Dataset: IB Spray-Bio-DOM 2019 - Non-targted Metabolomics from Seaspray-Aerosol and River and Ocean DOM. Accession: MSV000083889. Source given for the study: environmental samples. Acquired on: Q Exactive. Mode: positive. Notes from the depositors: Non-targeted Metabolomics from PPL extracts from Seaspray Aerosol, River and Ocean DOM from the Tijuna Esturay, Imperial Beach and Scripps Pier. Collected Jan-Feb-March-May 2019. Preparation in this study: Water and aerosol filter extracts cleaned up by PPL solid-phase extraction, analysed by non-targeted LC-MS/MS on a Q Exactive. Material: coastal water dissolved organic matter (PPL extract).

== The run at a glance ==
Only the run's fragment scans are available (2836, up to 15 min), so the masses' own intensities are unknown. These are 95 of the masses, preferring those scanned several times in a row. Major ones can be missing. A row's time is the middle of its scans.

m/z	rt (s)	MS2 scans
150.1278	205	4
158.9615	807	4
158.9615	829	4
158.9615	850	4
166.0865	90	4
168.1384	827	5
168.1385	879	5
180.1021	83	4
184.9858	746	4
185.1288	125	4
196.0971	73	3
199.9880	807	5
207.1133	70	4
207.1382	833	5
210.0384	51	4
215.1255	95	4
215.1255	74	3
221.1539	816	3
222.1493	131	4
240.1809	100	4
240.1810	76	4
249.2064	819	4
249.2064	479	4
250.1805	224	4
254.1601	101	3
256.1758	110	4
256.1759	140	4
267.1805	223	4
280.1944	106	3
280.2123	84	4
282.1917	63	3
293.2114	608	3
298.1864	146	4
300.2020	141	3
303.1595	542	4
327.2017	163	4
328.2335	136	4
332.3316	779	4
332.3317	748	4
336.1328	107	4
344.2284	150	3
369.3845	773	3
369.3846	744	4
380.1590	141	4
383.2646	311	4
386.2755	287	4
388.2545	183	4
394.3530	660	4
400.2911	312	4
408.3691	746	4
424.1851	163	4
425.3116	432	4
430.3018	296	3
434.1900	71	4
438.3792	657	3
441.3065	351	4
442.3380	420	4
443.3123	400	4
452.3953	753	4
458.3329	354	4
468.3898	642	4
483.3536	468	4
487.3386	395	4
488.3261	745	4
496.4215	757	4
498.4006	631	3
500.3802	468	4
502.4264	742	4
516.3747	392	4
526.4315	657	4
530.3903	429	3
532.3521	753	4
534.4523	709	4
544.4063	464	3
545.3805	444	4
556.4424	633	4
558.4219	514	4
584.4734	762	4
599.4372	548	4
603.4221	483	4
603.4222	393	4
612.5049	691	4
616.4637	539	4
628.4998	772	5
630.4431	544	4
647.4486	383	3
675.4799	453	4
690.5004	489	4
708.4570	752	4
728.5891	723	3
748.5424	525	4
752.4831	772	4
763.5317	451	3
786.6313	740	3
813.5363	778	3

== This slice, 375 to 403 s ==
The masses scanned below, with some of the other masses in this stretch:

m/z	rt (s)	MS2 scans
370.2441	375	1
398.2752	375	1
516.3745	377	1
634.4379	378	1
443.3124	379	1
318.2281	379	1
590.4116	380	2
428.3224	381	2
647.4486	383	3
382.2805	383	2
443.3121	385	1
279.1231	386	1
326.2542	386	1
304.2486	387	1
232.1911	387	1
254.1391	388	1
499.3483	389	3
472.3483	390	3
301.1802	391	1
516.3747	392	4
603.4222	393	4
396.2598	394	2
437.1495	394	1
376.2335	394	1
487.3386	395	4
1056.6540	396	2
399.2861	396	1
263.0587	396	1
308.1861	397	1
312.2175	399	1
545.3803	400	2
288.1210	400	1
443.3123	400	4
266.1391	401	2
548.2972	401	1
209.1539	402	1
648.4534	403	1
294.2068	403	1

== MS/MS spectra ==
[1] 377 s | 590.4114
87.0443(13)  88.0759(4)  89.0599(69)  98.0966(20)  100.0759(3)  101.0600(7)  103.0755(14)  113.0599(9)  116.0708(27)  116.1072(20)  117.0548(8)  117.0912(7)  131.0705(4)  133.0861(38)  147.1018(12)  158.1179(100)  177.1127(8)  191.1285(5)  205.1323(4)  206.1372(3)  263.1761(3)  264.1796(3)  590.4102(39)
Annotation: Ion formula C27H60NO12+; adduct and structure open. A better scan would help confirm this. Confidence 0.93.
Fragment ions:
  87.0443: C4H7O2+
  89.0599: C4H9O2+
  101.0600: C5H9O2+
  103.0755: C5H11O2+
  113.0599: C6H9O2+
  117.0548: C5H9O3+
  117.0912: C6H13O2+
  147.1018: C7H15O3+
  158.1179: C8H16NO2+
  177.1127: C8H17O4+
  191.1285: C9H19O4+
  590.4102: precursor

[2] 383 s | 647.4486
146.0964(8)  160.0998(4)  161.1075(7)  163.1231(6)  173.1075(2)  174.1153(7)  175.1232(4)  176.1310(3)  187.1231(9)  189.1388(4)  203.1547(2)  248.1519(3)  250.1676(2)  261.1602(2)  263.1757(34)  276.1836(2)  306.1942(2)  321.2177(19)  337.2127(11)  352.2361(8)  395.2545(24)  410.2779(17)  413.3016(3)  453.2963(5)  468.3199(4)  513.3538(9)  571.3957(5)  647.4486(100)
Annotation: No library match. No formula scored well. Fragments with one fitting formula: 173.1075 C11H13N2+, 163.1231 C10H15N2+, 161.1075 C10H13N2+, 146.0964 C10H12N+.

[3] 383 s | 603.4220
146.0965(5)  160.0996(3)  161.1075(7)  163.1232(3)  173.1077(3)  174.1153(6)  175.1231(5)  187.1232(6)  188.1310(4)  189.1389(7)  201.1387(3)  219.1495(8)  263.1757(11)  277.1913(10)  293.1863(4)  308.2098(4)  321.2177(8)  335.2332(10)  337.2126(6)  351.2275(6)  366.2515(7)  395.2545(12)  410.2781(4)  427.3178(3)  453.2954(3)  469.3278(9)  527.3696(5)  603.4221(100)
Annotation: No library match. No formula scored well. Fragments with one fitting formula: 173.1077 C11H13N2+, 163.1232 C10H15N2+, 161.1075 C10H13N2+, 146.0965 C10H12N+.

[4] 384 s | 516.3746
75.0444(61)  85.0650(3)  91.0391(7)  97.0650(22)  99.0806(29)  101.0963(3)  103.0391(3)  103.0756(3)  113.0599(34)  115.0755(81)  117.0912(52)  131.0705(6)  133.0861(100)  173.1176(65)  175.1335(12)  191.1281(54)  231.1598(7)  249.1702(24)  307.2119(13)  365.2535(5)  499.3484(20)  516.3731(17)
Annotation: Ion C24H54NO10+, likely [M+NH4]+ of C24H50O10; structure open. Confidence 0.96.
Fragment ions:
  75.0444: C3H7O2+
  91.0391: C3H7O3+
  97.0650: C6H9O+
  99.0806: C6H11O+
  113.0599: C6H9O2+
  115.0755: C6H11O2+
  117.0912: C6H13O2+
  131.0705: C6H11O3+
  173.1176: C9H17O3+
  175.1335: C9H19O3+
  191.1281: C9H19O4+
  231.1598: C12H23O4+
  249.1702: C12H25O5+
  499.3484: C24H51O10+ loss of NH3
  516.3731: precursor

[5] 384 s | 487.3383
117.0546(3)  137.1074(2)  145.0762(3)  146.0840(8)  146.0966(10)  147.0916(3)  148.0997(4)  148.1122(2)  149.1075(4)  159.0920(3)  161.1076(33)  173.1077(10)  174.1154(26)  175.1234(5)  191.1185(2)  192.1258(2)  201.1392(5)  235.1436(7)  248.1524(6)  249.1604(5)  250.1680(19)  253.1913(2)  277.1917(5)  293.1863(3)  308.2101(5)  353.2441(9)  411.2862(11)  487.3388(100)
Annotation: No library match. Tentative formulas, best first: C25H47N2O7+ 0.47. Fragments with one fitting formula: 173.1077 C11H13N2+, 161.1076 C10H13N2+, 159.0920 C10H11N2+, 149.1075 C9H13N2+, 148.1122 C10H14N+, 147.0916 C9H11N2+, 146.0966 C10H12N+, 145.0762 C9H9N2+, 137.1074 C8H13N2+, 117.0546 C5H9O3+.

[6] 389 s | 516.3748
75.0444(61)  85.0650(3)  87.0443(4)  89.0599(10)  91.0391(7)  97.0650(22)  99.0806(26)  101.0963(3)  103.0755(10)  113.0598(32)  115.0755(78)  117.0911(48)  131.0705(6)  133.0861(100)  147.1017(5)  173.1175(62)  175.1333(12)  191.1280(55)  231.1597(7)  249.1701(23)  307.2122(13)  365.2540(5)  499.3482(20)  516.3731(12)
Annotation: Ion C24H54NO10+, likely [M+NH4]+ of C24H50O10; structure open. Confidence 0.96.
Fragment ions:
  75.0444: C3H7O2+
  87.0443: C4H7O2+
  89.0599: C4H9O2+
  91.0391: C3H7O3+
  97.0650: C6H9O+
  99.0806: C6H11O+
  103.0755: C5H11O2+
  113.0598: C6H9O2+
  115.0755: C6H11O2+
  117.0911: C6H13O2+
  131.0705: C6H11O3+
  147.1017: C7H15O3+
  173.1175: C9H17O3+
  175.1333: C9H19O3+
  191.1280: C9H19O4+
  231.1597: C12H23O4+
  249.1701: C12H25O5+
  499.3482: C24H51O10+ loss of NH3
  516.3731: precursor

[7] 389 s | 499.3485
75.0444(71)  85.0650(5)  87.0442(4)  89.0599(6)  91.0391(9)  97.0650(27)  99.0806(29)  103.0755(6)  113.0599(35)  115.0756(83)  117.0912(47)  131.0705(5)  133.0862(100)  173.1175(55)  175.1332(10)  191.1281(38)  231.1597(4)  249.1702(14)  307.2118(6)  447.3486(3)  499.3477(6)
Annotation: Comes out with scan 4, and together they fit one molecule, C24H50O10, as [M+NH4]+ there and [M+H]+ here. The ion is then C24H51O10+.
Fragment ions:
  75.0444: C3H7O2+
  85.0650: C5H9O+
  89.0599: C4H9O2+
  91.0391: C3H7O3+
  97.0650: C6H9O+
  99.0806: C6H11O+
  103.0755: C5H11O2+
  113.0599: C6H9O2+
  115.0756: C6H11O2+
  117.0912: C6H13O2+
  131.0705: C6H11O3+
  173.1175: C9H17O3+
  175.1332: C9H19O3+
  191.1281: C9H19O4+
  231.1597: C12H23O4+
  249.1702: C12H25O5+
  307.2118: C15H31O6+
  499.3477: precursor

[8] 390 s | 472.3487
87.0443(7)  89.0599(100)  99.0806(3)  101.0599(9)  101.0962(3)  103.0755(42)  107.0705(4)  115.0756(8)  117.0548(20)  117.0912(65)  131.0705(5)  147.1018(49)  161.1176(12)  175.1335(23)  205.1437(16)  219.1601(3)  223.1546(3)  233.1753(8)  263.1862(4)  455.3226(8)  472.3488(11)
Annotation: Ion C22H50NO9+, likely [M+NH4]+ of C22H46O9; structure open. Confidence 0.92. Class: Organooxygen compounds.
Fragment ions:
  87.0443: C4H7O2+
  89.0599: C4H9O2+
  101.0599: C5H9O2+
  103.0755: C5H11O2+
  107.0705: C4H11O3+
  115.0756: C6H11O2+
  117.0548: C5H9O3+
  117.0912: C6H13O2+
  131.0705: C6H11O3+
  147.1018: C7H15O3+
  161.1176: C8H17O3+
  175.1335: C9H19O3+
  205.1437: C10H21O4+
  233.1753: C12H25O4+
  455.3226: C22H47O9+ loss of NH3
  472.3488: precursor

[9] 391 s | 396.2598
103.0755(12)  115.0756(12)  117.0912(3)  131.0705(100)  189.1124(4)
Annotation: Ion formula probably C18H38NO8+. Confidence 0.65.
Fragment ions:
  103.0755: C5H11O2+
  115.0756: C6H11O2+
  131.0705: C6H11O3+

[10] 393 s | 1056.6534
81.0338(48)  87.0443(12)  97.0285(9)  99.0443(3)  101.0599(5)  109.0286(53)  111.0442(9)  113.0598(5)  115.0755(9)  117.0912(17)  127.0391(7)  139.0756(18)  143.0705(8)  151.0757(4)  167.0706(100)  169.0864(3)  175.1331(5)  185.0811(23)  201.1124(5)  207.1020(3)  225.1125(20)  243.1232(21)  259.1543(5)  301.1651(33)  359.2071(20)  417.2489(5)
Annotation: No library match. No formula scored well. Fragments with one fitting formula: 167.0706 C9H11O3+, 143.0705 C7H11O3+, 139.0756 C8H11O2+, 127.0391 C6H7O3+, 117.0912 C6H13O2+, 115.0755 C6H11O2+, 111.0442 C6H7O2+, 109.0286 C6H5O2+, 97.0285 C5H5O2+, 87.0443 C4H7O2+, 81.0338 C5H5O+.

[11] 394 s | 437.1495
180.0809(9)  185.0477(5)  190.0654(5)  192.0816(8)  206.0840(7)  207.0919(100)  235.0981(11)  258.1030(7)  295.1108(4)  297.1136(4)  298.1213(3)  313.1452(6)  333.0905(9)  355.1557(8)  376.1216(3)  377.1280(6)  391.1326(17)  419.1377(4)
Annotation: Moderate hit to Losartan carboxylic acid, CCCCc1nc(Cl)c(C(=O)O)n1Cc1ccc(-c2ccccc2-c2nn[nH]n2)cc1; C22H21ClN6O2 as [M+H]+. The formula is firmer than the structure. (Benzenoids > Benzene and substituted derivatives).
Fragment ions:
  180.0809: C13H10N+
  185.0477: C8H10ClN2O+
  190.0654: C14H8N+
  192.0816: C14H10N+
  207.0919: C14H11N2+
  235.0981: C14H11N4+
  258.1030: C17H12N3+
  297.1136: C19H13N4+
  313.1452: C20H17N4+
  333.0905: C19H14ClN4+
  355.1557: C22H19N4O+ loss of H3ClN2O
  377.1280: C20H18ClN6+ loss of C2H4O2
  419.1377: C22H20ClN6O+ loss of H2O

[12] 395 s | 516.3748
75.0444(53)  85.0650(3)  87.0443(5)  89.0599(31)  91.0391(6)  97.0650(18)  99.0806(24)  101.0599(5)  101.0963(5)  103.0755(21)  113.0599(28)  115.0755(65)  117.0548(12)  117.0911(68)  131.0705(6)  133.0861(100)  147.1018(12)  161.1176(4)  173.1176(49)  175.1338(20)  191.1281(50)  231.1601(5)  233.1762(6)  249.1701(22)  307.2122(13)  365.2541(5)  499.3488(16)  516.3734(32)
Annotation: Ion C24H54NO10+, likely [M+NH4]+ of C24H50O10; structure open. Confidence 0.95.
Fragment ions:
  75.0444: C3H7O2+
  87.0443: C4H7O2+
  89.0599: C4H9O2+
  91.0391: C3H7O3+
  97.0650: C6H9O+
  99.0806: C6H11O+
  101.0599: C5H9O2+
  101.0963: C6H13O+
  103.0755: C5H11O2+
  113.0599: C6H9O2+
  115.0755: C6H11O2+
  117.0548: C5H9O3+
  117.0911: C6H13O2+
  131.0705: C6H11O3+
  147.1018: C7H15O3+
  161.1176: C8H17O3+
  173.1176: C9H17O3+
  175.1338: C9H19O3+
  191.1281: C9H19O4+
  231.1601: C12H23O4+
  249.1701: C12H25O5+
  499.3488: C24H51O10+ loss of NH3
  516.3734: precursor

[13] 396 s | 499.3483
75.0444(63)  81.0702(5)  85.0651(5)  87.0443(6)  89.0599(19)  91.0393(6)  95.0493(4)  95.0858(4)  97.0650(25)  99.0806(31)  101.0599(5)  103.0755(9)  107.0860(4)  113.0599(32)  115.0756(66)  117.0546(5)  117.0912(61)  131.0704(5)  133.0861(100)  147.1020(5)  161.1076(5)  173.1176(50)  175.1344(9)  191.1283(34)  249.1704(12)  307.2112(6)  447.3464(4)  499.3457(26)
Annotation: Comes out with scan 4, and the two masses fit one molecule, C24H50O10, as [M+NH4]+ there and [M+H]+ here. So this ion is probably C24H51O10+.
Fragment ions:
  75.0444: C3H7O2+
  81.0702: C6H9+
  85.0651: C5H9O+
  87.0443: C4H7O2+
  89.0599: C4H9O2+
  91.0393: C3H7O3+
  95.0858: C7H11+
  97.0650: C6H9O+
  99.0806: C6H11O+
  101.0599: C5H9O2+
  103.0755: C5H11O2+
  107.0860: C8H11+
  113.0599: C6H9O2+
  115.0756: C6H11O2+
  117.0546: C5H9O3+
  117.0912: C6H13O2+
  131.0704: C6H11O3+
  147.1020: C7H15O3+
  173.1176: C9H17O3+
  191.1283: C9H19O4+
  249.1704: C12H25O5+
  307.2112: C15H31O6+
  499.3457: precursor

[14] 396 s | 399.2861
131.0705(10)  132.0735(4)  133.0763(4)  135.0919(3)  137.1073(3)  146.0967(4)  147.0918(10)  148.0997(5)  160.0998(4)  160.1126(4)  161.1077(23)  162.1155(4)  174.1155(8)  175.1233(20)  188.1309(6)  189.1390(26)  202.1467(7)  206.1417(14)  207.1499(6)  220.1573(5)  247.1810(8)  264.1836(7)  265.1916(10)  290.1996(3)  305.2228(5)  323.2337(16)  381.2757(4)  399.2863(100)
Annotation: Formula only (level 4): C21H38N2O5, [M+H]+.
Fragment ions:
  131.0705: C6H11O3+
  135.0919: C8H11N2+
  137.1073: C8H13N2+
  146.0967: C10H12N+
  147.0918: C9H11N2+
  148.0997: C9H12N2+•
  160.0998: C10H12N2+•
  160.1126: C11H14N+
  161.1077: C10H13N2+
  162.1155: C10H14N2+•
  174.1155: C11H14N2+•
  175.1233: C11H15N2+
  188.1309: C12H16N2+•
  189.1390: C12H17N2+
  202.1467: C13H18N2+•
  206.1417: C12H18N2O+•
  207.1499: C12H19N2O+
  220.1573: C13H20N2O+•
  264.1836: C15H24N2O2+•
  265.1916: C15H25N2O2+
  305.2228: C18H29N2O2+
  323.2337: C18H31N2O3+ loss of C3H8O2
  381.2757: C21H37N2O4+ loss of H2O
  399.2863: precursor

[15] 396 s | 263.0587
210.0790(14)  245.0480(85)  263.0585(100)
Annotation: Clonixin, Cc1c(Cl)cccc1Nc1ncccc1C(=O)O or a close isomer (C13H11ClN2O2, [M+H]+). Confidence 0.94.
Fragment ions:
  210.0790: C13H10N2O+•
  245.0480: C13H10ClN2O+ loss of H2O
  263.0585: precursor
Structure candidates for C13H11ClN2O2 [M+H]+, most likely first:
  Clonixin, Cc1c(Cl)cccc1Nc1ncccc1C(=O)O: 48%
  something else: 52%

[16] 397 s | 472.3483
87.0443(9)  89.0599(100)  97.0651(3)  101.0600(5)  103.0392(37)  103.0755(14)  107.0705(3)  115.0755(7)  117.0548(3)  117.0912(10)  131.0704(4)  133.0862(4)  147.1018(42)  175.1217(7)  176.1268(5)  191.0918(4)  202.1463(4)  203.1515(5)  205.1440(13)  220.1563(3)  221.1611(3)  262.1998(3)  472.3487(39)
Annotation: Ion C22H50NO9+, likely [M+NH4]+ of C22H46O9; structure open. Confidence 0.96. Class: Organooxygen compounds.
Fragment ions:
  87.0443: C4H7O2+
  89.0599: C4H9O2+
  101.0600: C5H9O2+
  103.0392: C4H7O3+
  103.0755: C5H11O2+
  115.0755: C6H11O2+
  117.0912: C6H13O2+
  147.1018: C7H15O3+
  205.1440: C10H21O4+
  472.3487: precursor

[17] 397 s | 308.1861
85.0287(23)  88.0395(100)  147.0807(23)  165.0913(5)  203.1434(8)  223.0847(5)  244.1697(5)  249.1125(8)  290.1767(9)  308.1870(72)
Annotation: Ion formula C17H26NO4+; adduct and structure open. Confidence 0.99.
Fragment ions:
  85.0287: C4H5O2+
  88.0395: C3H6NO2+
  147.0807: C10H11O+
  165.0913: C10H13O2+
  203.1434: C14H19O+
  244.1697: C16H22NO+ loss of CH2O2 + H2O
  249.1125: C14H17O4+ loss of C3H9N
  308.1870: precursor

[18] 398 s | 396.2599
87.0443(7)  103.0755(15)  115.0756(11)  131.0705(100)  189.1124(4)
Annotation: Ion formula probably C18H38NO8+. Confidence 0.65.
Fragment ions:
  87.0443: C4H7O2+
  103.0755: C5H11O2+
  115.0756: C6H11O2+
  131.0705: C6H11O3+
  189.1124: C9H17O4+

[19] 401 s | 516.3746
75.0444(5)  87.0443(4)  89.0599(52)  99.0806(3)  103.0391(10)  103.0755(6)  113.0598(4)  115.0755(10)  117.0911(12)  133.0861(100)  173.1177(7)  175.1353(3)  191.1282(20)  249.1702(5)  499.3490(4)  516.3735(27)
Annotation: Ion C24H54NO10+, likely [M+NH4]+ of C24H50O10; structure open. Confidence 0.96. Class: Organooxygen compounds.
Fragment ions:
  75.0444: C3H7O2+
  87.0443: C4H7O2+
  89.0599: C4H9O2+
  103.0391: C4H7O3+
  103.0755: C5H11O2+
  115.0755: C6H11O2+
  117.0911: C6H13O2+
  173.1177: C9H17O3+
  191.1282: C9H19O4+
  249.1702: C12H25O5+
  516.3735: precursor

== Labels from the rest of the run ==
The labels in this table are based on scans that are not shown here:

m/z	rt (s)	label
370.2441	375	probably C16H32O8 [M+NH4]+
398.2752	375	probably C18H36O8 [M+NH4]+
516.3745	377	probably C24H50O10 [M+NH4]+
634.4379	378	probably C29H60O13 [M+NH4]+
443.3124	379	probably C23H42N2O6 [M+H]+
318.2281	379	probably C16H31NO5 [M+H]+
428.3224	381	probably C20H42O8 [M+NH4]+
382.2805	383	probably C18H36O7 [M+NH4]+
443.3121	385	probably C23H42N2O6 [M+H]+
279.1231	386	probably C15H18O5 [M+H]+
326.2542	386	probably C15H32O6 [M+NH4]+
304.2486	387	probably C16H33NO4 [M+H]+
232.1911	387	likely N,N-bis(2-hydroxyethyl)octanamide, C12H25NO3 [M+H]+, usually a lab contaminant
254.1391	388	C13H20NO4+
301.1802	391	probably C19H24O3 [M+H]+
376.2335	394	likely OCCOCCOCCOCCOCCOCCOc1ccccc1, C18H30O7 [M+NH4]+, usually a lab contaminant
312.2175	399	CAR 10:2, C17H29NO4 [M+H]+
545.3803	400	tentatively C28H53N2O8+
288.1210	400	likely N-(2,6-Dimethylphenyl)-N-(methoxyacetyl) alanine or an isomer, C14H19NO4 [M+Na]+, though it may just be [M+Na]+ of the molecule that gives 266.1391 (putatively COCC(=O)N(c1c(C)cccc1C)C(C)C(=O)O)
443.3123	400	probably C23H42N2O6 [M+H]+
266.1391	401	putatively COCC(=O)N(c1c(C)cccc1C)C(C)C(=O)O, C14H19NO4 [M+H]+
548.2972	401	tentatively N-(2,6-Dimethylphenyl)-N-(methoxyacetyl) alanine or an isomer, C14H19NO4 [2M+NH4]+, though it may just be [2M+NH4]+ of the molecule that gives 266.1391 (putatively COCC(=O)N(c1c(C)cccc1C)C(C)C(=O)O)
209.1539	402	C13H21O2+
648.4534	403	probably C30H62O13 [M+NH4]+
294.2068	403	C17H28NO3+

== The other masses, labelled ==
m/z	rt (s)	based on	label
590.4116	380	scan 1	probably C27H60NO12+
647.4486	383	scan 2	unassigned
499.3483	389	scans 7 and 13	probably C24H50O10 [M+H]+
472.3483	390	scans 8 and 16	probably C22H46O9 [M+NH4]+
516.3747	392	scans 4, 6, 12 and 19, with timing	probably [M+NH4]+ of the molecule that gives 499.3483 (C24H50O10)
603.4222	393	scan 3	unassigned
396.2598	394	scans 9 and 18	tentatively C18H38NO8+
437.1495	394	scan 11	tentatively Losartan carboxylic acid or an isomer, C22H21ClN6O2 [M+H]+
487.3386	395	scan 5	unassigned
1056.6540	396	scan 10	unassigned
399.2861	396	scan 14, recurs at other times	probably C21H38N2O5 [M+H]+ (perhaps background, or a peak's tail)
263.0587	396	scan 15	Clonixin or an isomer, C13H11ClN2O2 [M+H]+
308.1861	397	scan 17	C17H26NO4+

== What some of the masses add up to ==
- At 389 s, 2 masses probably come from one molecule, C24H50O10: 499.3483 [M+H]+ and 516.3747 [M+NH4]+.